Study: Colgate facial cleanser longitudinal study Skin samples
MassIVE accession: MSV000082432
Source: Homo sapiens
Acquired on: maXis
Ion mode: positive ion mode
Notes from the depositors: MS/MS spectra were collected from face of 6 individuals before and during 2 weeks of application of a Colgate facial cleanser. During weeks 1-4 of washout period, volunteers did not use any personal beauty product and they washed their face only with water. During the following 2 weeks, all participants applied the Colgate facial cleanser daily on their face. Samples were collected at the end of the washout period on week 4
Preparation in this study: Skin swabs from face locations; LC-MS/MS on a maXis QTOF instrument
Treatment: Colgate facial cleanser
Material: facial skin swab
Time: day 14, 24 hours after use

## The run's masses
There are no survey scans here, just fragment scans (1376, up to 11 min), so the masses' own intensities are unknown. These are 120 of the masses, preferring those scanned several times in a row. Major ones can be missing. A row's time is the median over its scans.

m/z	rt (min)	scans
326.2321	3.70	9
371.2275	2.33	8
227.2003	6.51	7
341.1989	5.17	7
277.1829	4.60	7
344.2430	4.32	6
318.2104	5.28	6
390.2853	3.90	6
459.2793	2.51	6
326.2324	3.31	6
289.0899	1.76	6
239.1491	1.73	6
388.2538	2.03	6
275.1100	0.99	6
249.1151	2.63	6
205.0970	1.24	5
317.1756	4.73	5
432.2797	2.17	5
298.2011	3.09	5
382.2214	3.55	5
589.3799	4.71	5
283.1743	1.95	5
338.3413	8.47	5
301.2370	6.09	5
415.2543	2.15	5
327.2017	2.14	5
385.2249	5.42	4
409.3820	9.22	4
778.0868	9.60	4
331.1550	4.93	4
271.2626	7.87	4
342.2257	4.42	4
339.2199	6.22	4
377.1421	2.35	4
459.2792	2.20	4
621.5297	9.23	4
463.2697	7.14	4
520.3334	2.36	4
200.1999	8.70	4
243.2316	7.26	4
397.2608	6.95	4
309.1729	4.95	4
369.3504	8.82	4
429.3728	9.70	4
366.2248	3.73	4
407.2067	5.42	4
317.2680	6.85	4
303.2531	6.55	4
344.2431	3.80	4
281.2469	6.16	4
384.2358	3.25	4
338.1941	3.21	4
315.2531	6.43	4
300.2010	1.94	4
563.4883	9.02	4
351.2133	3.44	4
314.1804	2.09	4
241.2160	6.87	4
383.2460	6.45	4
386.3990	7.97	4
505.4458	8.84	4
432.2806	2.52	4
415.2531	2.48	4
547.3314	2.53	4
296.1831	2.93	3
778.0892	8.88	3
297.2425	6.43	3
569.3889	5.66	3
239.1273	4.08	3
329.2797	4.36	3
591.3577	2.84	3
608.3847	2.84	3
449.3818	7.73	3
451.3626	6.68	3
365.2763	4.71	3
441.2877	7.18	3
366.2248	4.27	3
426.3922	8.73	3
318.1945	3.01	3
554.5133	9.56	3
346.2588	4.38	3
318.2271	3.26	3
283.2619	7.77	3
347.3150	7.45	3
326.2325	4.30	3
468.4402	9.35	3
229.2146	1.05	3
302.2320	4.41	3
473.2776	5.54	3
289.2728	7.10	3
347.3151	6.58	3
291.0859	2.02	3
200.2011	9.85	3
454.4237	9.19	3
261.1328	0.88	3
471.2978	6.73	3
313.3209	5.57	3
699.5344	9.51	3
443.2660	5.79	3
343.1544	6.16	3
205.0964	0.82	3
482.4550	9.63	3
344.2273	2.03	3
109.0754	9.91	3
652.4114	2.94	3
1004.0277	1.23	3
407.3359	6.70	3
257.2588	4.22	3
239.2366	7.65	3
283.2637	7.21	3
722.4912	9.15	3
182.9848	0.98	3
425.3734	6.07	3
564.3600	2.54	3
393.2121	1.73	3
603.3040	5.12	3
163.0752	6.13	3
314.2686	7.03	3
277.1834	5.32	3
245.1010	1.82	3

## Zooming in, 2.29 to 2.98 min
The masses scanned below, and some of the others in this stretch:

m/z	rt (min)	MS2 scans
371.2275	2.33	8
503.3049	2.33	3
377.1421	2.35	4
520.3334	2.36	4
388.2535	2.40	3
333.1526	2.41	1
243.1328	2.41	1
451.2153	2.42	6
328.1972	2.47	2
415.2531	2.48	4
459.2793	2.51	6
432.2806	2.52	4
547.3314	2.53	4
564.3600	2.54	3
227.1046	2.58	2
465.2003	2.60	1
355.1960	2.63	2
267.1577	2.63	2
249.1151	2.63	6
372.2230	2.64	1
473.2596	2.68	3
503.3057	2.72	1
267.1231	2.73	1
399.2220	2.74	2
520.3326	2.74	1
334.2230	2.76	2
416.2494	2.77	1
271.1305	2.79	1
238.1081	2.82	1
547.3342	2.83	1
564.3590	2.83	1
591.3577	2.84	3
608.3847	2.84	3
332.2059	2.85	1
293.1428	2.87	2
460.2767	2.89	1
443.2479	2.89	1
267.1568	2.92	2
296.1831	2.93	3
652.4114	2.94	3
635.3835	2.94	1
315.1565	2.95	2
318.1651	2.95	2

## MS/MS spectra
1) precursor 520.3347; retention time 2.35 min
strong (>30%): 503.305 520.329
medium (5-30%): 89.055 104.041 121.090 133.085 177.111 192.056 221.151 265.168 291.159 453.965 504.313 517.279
Likely undecaethylene glycol, OCCOCCOCCOCCOCCOCCOCCOCCOCCOCCOCCO (C22H46O12, [M+NH4]+). A better scan would help confirm this. (p = 0.78).
Structure candidates for C22H46O12 [M+NH4]+, most likely first: undecaethylene glycol, OCCOCCOCCOCCOCCOCCOCCOCCOCCOCCOCCO, p=78% | other, p=22%
Peak assignments: 520.329 precursor | 503.305 C22H47O12+ (loss of NH3) | 177.111 C8H17O4+ | 133.085 C6H13O3+

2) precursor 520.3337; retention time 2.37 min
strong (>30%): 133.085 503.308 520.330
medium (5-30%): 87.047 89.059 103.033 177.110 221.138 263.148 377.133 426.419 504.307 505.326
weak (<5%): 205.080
[M+NH4]+ of C22H46O12; probably undecaethylene glycol, OCCOCCOCCOCCOCCOCCOCCOCCOCCOCCOCCO or a near isomer. A better scan would help confirm this. (p = 0.70).
Structure candidates for C22H46O12 [M+NH4]+, most likely first: undecaethylene glycol, OCCOCCOCCOCCOCCOCCOCCOCCOCCOCCOCCO, p=33% | other, p=67%
Peak assignments: 520.330 precursor | 503.308 C22H47O12+ (loss of NH3) | 263.148 C12H23O6+ | 221.138 C10H21O5+ | 133.085 C6H13O3+ | 89.059 C4H9O2+

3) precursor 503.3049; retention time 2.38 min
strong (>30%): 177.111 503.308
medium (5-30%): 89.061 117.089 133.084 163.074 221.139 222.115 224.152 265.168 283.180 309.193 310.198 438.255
Comes out with scan 1, and together they fit one molecule, C22H46O12, as [M+NH4]+ there and [M+H]+ here. Likely undecaethylene glycol, OCCOCCOCCOCCOCCOCCOCCOCCOCCOCCOCCO (C22H46O12, [M+H]+).

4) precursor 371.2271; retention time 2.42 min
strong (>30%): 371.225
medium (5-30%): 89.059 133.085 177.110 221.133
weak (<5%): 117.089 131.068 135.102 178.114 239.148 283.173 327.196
Composition C16H35O9+; not identified further. A better scan would help confirm this. (p = 0.95).
Peak assignments: 371.225 precursor | 283.173 C12H27O7+ (loss of C4H8O2) | 239.148 C10H23O6+ | 135.102 C6H15O3+ | 133.085 C6H13O3+ | 89.059 C4H9O2+

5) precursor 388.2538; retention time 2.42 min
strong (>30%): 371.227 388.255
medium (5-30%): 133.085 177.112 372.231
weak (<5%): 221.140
Likely Octaethylene glycol, OCCOCCOCCOCCOCCOCCOCCOCCO (C16H34O9, [M+NH4]+). (p = 0.89). Likely class: Organooxygen compounds.
Structure candidates for C16H34O9 [M+NH4]+, most likely first: Octaethylene glycol, OCCOCCOCCOCCOCCOCCOCCOCCO, p=89% | other, p=11%
Peak assignments: 388.255 precursor | 371.227 C16H35O9+ (loss of NH3) | 177.112 C8H17O4+ | 133.085 C6H13O3+

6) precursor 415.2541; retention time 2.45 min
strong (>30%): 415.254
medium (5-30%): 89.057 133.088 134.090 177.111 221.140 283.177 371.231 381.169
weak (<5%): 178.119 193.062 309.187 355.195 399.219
Likely Nonaethylene glycol, OCCOCCOCCOCCOCCOCCOCCOCCOCCO (C18H38O10, [M+H]+).

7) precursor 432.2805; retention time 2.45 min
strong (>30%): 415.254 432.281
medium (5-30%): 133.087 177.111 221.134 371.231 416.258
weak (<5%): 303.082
Comes out with scan 6, and together they fit one molecule, C18H38O10, as [M+H]+ there and [M+NH4]+ here. So this ion is probably C18H42NO10+.
Peak assignments: 432.281 precursor | 415.254 C18H39O10+ (loss of NH3) | 371.231 C16H35O9+ (loss of C2H7NO) | 221.134 C17H17+ | 133.087 C6H13O3+

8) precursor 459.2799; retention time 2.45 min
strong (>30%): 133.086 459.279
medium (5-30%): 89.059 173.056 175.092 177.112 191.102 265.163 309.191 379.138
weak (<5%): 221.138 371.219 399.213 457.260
Likely decaethylene glycol, OCCOCCOCCOCCOCCOCCOCCOCCOCCOCCO (C20H42O11, [M+H]+). (p = 0.83). Likely class: Organooxygen compounds.
Structure candidates for C20H42O11 [M+H]+, most likely first: decaethylene glycol, OCCOCCOCCOCCOCCOCCOCCOCCOCCOCCO, p=83% | COC(COCCOCCOCCOCCOCCOCCOCCOCCO)OC, p=3% | other, p=14%
Peak assignments: 459.279 precursor | 309.191 C14H29O7+ | 265.163 C12H25O6+ | 221.138 C10H21O5+ | 177.112 C8H17O4+ | 133.086 C6H13O3+ | 89.059 C4H9O2+

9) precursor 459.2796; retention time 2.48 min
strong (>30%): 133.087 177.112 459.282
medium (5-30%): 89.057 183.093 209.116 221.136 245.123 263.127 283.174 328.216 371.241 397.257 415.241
Likely decaethylene glycol, OCCOCCOCCOCCOCCOCCOCCOCCOCCOCCO (C20H42O11, [M+H]+). (p = 0.83). Likely class: Organooxygen compounds.
Structure candidates for C20H42O11 [M+H]+, most likely first: decaethylene glycol, OCCOCCOCCOCCOCCOCCOCCOCCOCCOCCO, p=83% | CCOC(O)COCCOCCOCCOCCOCCOCCOCCOCCO, p=3% | other, p=14%
Peak assignments: 459.282 precursor | 283.174 C12H27O7+ | 177.112 C8H17O4+ | 133.087 C6H13O3+

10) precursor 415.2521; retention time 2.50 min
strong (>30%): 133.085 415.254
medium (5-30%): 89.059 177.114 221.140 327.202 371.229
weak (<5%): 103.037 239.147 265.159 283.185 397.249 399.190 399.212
Tentatively Nonaethylene glycol, OCCOCCOCCOCCOCCOCCOCCOCCOCCO (C18H38O10, [M+H]+). A better scan would help confirm this. (p = 0.63).
Structure candidates for C18H38O10 [M+H]+, most likely first: Nonaethylene glycol, OCCOCCOCCOCCOCCOCCOCCOCCOCCO, p=63% | OCCOCCOCCOCC(COCCO)COCCOCCOCCO, p=7% | OCCOCCOCCOCCOCCOCC(O)CCC(CO)(CO)CO, p=4% | other, p=26%
Peak assignments: 415.254 precursor | 371.229 C16H35O9+ (loss of C2H4O) | 327.202 C14H31O8+ (loss of C4H8O2) | 221.140 C10H21O5+ | 133.085 C6H13O3+ | 89.059 C4H9O2+

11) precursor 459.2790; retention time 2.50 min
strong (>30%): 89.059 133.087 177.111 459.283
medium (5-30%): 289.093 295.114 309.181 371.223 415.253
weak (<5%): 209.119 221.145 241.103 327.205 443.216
Likely decaethylene glycol, OCCOCCOCCOCCOCCOCCOCCOCCOCCOCCO (C20H42O11, [M+H]+). (p = 0.83). Likely class: Organooxygen compounds.
Structure candidates for C20H42O11 [M+H]+, most likely first: decaethylene glycol, OCCOCCOCCOCCOCCOCCOCCOCCOCCOCCO, p=83% | other, p=17%
Peak assignments: 459.283 precursor | 415.253 C18H39O10+ (loss of C2H4O) | 209.119 C12H17O3+ | 177.111 C8H17O4+ | 133.087 C6H13O3+ | 89.059 C4H9O2+

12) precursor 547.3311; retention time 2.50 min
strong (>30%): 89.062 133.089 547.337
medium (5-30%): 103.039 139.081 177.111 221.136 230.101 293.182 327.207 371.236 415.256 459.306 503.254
Composition C24H51O13+; not identified further. A better scan would help confirm this.

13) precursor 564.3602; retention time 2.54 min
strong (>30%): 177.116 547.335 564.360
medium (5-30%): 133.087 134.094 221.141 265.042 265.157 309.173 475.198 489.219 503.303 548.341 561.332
Best ion formula, uncertain: C24H54NO13+. (p = 0.75).
Peak assignments: 564.360 precursor | 547.335 C24H51O13+ (loss of NH3) | 503.303 C22H47O12+ (loss of C2H7NO) | 133.087 C6H13O3+

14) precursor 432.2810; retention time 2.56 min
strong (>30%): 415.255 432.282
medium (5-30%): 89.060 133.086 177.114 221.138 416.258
Comes out with scan 6, and the two masses fit one molecule, C18H38O10, as [M+H]+ there and [M+NH4]+ here. Likely Nonaethylene glycol, OCCOCCOCCOCCOCCOCCOCCOCCOCCO (C18H38O10, [M+NH4]+). (p = 0.87). Likely class: Organooxygen compounds.
Structure candidates for C18H38O10 [M+NH4]+, most likely first: Nonaethylene glycol, OCCOCCOCCOCCOCCOCCOCCOCCOCCO, p=87% | other, p=13%
Peak assignments: 432.282 precursor | 415.255 C18H39O10+ (loss of NH3) | 221.138 C10H21O5+ | 133.086 C6H13O3+ | 89.060 C4H9O2+

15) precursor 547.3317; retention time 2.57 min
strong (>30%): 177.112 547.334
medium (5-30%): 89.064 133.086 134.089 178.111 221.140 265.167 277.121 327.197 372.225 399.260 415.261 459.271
Tentatively dodecaethylene glycol, OCCOCCOCCOCCOCCOCCOCCOCCOCCOCCOCCOCCO (C24H50O13, [M+H]+). A better scan would help confirm this. (p = 0.70).
Structure candidates for C24H50O13 [M+H]+, most likely first: dodecaethylene glycol, OCCOCCOCCOCCOCCOCCOCCOCCOCCOCCOCCOCCO, p=70% | other, p=30%
Peak assignments: 547.334 precursor | 399.260 C18H39O9+ | 277.121 C19H17O2+ | 265.167 C12H25O6+ | 221.140 C10H21O5+ | 177.112 C8H17O4+ | 133.086 C6H13O3+

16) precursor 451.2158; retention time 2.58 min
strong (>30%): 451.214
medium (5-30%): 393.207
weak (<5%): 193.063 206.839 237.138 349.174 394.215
Best ion formula, uncertain: C18H36NaO11+. This ion alone may not settle the call. (p = 0.88).
Peak assignments: 451.214 precursor | 393.207 C16H34NaO9+ (loss of C2H2O2)

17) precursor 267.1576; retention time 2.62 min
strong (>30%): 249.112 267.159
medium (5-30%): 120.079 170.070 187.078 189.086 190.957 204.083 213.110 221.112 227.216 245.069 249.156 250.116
Best ion formula, uncertain: C15H23O4+. A better scan would help confirm this.

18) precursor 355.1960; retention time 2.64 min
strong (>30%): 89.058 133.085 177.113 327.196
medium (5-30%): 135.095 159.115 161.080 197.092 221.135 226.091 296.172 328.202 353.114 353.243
Best ion formula, uncertain: C15H31O9+. A better scan would help confirm this.

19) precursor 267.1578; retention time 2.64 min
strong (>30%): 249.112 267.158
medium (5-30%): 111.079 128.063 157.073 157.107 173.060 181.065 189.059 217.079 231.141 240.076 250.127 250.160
Best ion formula, uncertain: C15H23O4+. A better scan would help confirm this. Some main peaks are unassigned, so the spectrum may be mixed.

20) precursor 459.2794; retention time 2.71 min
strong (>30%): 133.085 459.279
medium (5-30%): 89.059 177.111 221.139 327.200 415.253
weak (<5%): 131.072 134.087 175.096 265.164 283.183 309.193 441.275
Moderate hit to decaethylene glycol, OCCOCCOCCOCCOCCOCCOCCOCCOCCOCCO; C20H42O11 as [M+H]+. The formula is firmer than the structure. (Organooxygen compounds).
Peak assignments: 459.279 precursor | 415.253 C18H39O10+ (loss of C2H4O) | 327.200 C14H31O8+ | 309.193 C14H29O7+ | 265.164 C12H25O6+ | 221.139 C10H21O5+ | 177.111 C8H17O4+ | 175.096 C8H15O4+ | 133.085 C6H13O3+ | 89.059 C4H9O2+

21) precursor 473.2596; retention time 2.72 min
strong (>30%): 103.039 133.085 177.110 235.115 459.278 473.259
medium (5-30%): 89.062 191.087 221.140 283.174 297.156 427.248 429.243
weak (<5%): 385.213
Best ion formula, uncertain: C20H41O12+. (p = 0.87).
Peak assignments: 473.259 precursor | 297.156 C12H25O8+ | 283.174 C12H27O7+ | 221.140 C10H21O5+ | 191.087 C15H11+ | 133.085 C6H13O3+ | 103.039 C4H7O3+

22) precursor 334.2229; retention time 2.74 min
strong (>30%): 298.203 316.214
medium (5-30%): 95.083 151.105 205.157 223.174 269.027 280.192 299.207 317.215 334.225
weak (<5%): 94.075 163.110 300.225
Best ion formula, uncertain: C16H32NO6+. (p = 0.58).
Peak assignments: 334.225 precursor | 316.214 C16H30NO5+ (loss of H2O) | 298.203 C16H28NO4+ (loss of 2 H2O) | 280.192 C16H26NO3+ (loss of 3 H2O)

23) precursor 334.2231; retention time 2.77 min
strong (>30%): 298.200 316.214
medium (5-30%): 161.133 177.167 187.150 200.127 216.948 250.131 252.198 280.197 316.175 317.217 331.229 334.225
Neutral losses: H2O to 316.214. Tentative formulas, best first: C16H32NO6+ 0.85. If right, neutral C16H31NO6, [M+H]+. Under C16H32NO6+: peaks explained: 316.214 C16H30NO5+, 298.200 C16H28NO4+, 252.198 C15H26NO2+, 250.131 C10H20NO6+, 161.133 C12H17+. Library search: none.

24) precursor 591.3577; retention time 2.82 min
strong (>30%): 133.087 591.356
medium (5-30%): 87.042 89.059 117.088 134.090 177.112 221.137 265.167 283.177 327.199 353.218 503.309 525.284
Likely HO-PEG13-OH, OCCOCCOCCOCCOCCOCCOCCOCCOCCOCCOCCOCCOCCO (C26H54O14, [M+H]+). (p = 0.86). Likely class: Organooxygen compounds.
Structure candidates for C26H54O14 [M+H]+, most likely first: HO-PEG13-OH, OCCOCCOCCOCCOCCOCCOCCOCCOCCOCCOCCOCCOCCO, p=86% | other, p=14%
Peak assignments: 591.356 precursor | 503.309 C22H47O12+ (loss of C4H8O2) | 353.218 C16H33O8+ | 327.199 C14H31O8+ | 283.177 C12H27O7+ | 265.167 C12H25O6+ | 177.112 C8H17O4+ | 133.087 C6H13O3+ | 89.059 C4H9O2+

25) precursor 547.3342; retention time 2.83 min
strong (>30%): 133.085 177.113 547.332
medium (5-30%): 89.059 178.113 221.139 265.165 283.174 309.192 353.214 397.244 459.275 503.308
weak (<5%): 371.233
Composition C24H51O13+; not identified further. (p = 0.99). Likely class: Organooxygen compounds.
Peak assignments: 547.332 precursor | 503.308 C22H47O12+ (loss of C2H4O) | 397.244 C18H37O9+ | 309.192 C14H29O7+ | 283.174 C12H27O7+ | 265.165 C12H25O6+ | 221.139 C10H21O5+ | 177.113 C8H17O4+ | 133.085 C6H13O3+ | 89.059 C4H9O2+

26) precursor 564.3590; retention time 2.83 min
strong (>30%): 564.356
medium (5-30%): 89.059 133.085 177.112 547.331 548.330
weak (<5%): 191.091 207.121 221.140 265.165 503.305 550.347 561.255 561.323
Composition C24H54NO13+; not identified further. (p = 1.00). Likely class: Organooxygen compounds.
Peak assignments: 564.356 precursor | 548.330 C23H50NO13+ (loss of CH4) | 547.331 C24H51O13+ (loss of NH3) | 503.305 C22H47O12+ (loss of C2H7NO) | 265.165 C12H25O6+ | 221.140 C10H21O5+ | 191.091 C8H15O5+ | 177.112 C8H17O4+ | 133.085 C6H13O3+ | 89.059 C4H9O2+

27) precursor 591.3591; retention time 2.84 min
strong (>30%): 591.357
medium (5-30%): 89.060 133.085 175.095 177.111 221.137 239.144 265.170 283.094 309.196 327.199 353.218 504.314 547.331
Best ion formula, uncertain: C26H55O14+. A better scan would help confirm this.

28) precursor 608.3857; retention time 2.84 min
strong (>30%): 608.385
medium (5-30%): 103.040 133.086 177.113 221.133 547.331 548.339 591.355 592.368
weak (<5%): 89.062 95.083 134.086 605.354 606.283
Comes out with scan 24, and together they fit one molecule, C26H54O14, as [M+H]+ there and [M+NH4]+ here. So this ion is probably C26H58NO14+.

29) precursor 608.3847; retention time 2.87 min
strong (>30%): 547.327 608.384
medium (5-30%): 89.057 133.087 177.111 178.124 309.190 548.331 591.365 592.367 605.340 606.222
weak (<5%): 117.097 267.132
Appears at about the same time as scan 24, and together they fit one molecule, C26H54O14, as [M+H]+ there and [M+NH4]+ here. That would make the ion C26H58NO14+.

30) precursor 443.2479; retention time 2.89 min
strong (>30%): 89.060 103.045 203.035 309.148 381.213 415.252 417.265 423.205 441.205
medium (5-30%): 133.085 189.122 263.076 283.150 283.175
Neutral losses: CO to 415.252. By mass alone: 89.060 C4H9O2+. Commonly read as 89.060 (polyethylene glycol unit), though other structures fit. Formula: undetermined. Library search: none.

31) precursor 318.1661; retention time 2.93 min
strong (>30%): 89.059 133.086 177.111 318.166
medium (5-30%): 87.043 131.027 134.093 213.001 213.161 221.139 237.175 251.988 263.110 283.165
Best ion formula, uncertain: C16H25NNaO4+. This ion alone may not settle the call. (p = 0.73).
Peak assignments: 318.166 precursor | 134.093 C7H13NNa+ | 87.043 C4H7O2+

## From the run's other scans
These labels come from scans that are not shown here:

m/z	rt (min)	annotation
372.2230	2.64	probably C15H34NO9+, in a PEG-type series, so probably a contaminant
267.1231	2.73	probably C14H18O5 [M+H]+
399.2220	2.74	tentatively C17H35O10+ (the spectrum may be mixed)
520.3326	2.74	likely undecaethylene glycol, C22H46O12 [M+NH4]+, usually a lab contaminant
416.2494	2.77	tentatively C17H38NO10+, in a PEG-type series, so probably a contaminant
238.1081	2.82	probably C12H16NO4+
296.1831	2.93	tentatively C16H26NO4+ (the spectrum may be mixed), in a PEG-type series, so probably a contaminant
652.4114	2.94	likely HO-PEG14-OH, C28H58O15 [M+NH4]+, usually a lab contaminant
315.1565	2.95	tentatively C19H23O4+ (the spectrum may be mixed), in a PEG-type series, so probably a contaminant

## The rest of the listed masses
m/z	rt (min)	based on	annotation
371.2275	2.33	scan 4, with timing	probably [M+H]+ of the molecule that gives 388.2535 (likely Octaethylene glycol), usually a lab contaminant
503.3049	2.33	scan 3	likely undecaethylene glycol, C22H46O12 [M+H]+, usually a lab contaminant
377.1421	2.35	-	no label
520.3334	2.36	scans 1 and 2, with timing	probably [M+NH4]+ of the molecule that gives 503.3049 (likely undecaethylene glycol), usually a lab contaminant
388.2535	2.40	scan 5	likely Octaethylene glycol, C16H34O9 [M+NH4]+, usually a lab contaminant
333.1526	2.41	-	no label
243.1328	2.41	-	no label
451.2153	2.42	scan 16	tentatively C18H36NaO11+
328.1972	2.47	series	probably an ethoxylated polymer, one of a series with steps of C2H4O
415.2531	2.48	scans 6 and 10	likely Nonaethylene glycol, C18H38O10 [M+H]+, usually a lab contaminant
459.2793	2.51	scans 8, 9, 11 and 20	likely decaethylene glycol, C20H42O11 [M+H]+, usually a lab contaminant
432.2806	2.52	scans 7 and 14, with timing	probably [M+NH4]+ of the molecule that gives 415.2531 (likely Nonaethylene glycol), usually a lab contaminant
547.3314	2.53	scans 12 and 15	tentatively dodecaethylene glycol, C24H50O13 [M+H]+, usually a lab contaminant
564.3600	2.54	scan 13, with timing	probably [M+NH4]+ of the molecule that gives 547.3314 (tentatively dodecaethylene glycol), usually a lab contaminant
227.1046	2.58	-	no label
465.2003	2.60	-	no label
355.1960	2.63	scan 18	tentatively C15H31O9+
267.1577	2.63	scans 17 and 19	tentatively C15H23O4+
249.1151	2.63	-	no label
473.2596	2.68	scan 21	tentatively C20H41O12+
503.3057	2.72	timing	probably [M+H]+ of the molecule that gives 520.3326 (likely undecaethylene glycol), usually a lab contaminant
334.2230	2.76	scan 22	tentatively C16H32NO6+
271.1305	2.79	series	probably an ethoxylated polymer, one of a series with steps of C2H4O
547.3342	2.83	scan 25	C24H51O13+, in a PEG-type series, so probably a contaminant
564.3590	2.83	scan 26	C24H54NO13+, in a PEG-type series, so probably a contaminant
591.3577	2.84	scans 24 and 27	likely HO-PEG13-OH, C26H54O14 [M+H]+, usually a lab contaminant
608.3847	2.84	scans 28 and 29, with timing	probably [M+NH4]+ of the molecule that gives 591.3577 (likely HO-PEG13-OH), usually a lab contaminant
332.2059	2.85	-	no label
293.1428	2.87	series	probably an ethoxylated polymer, one of a series with steps of C2H4O
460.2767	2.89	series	probably an ethoxylated polymer, one of a series with steps of C2H4O
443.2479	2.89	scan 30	no label
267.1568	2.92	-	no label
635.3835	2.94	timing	probably [M+H]+ of the molecule that gives 652.4114 (likely HO-PEG14-OH), usually a lab contaminant
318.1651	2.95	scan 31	tentatively C16H25NNaO4+

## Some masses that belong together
- At 2.33 min, 2 masses probably come from one molecule, likely undecaethylene glycol (C22H46O12), usually a lab contaminant: 503.3049 [M+H]+ and 520.3334 [M+NH4]+.
- At 2.40 min, 2 masses probably come from one molecule, likely Octaethylene glycol (C16H34O9), usually a lab contaminant: 388.2535 [M+NH4]+ and 371.2275 [M+H]+.
- At 2.48 min, 2 masses probably come from one molecule, likely Nonaethylene glycol (C18H38O10), usually a lab contaminant: 415.2531 [M+H]+ and 432.2806 [M+NH4]+.
- At 2.53 min, 2 masses probably come from one molecule, tentatively dodecaethylene glycol (C24H50O13), usually a lab contaminant: 547.3314 [M+H]+ and 564.3600 [M+NH4]+.
- At 2.74 min, 2 masses probably come from one molecule, likely undecaethylene glycol (C22H46O12), usually a lab contaminant: 520.3326 [M+NH4]+ and 503.3057 [M+H]+.
- At 2.84 min, 2 masses probably come from one molecule, likely HO-PEG13-OH (C26H54O14), usually a lab contaminant: 591.3577 [M+H]+ and 608.3847 [M+NH4]+.
- At 2.94 min, 2 masses probably come from one molecule, likely HO-PEG14-OH (C28H58O15), usually a lab contaminant: 652.4114 [M+NH4]+ and 635.3835 [M+H]+.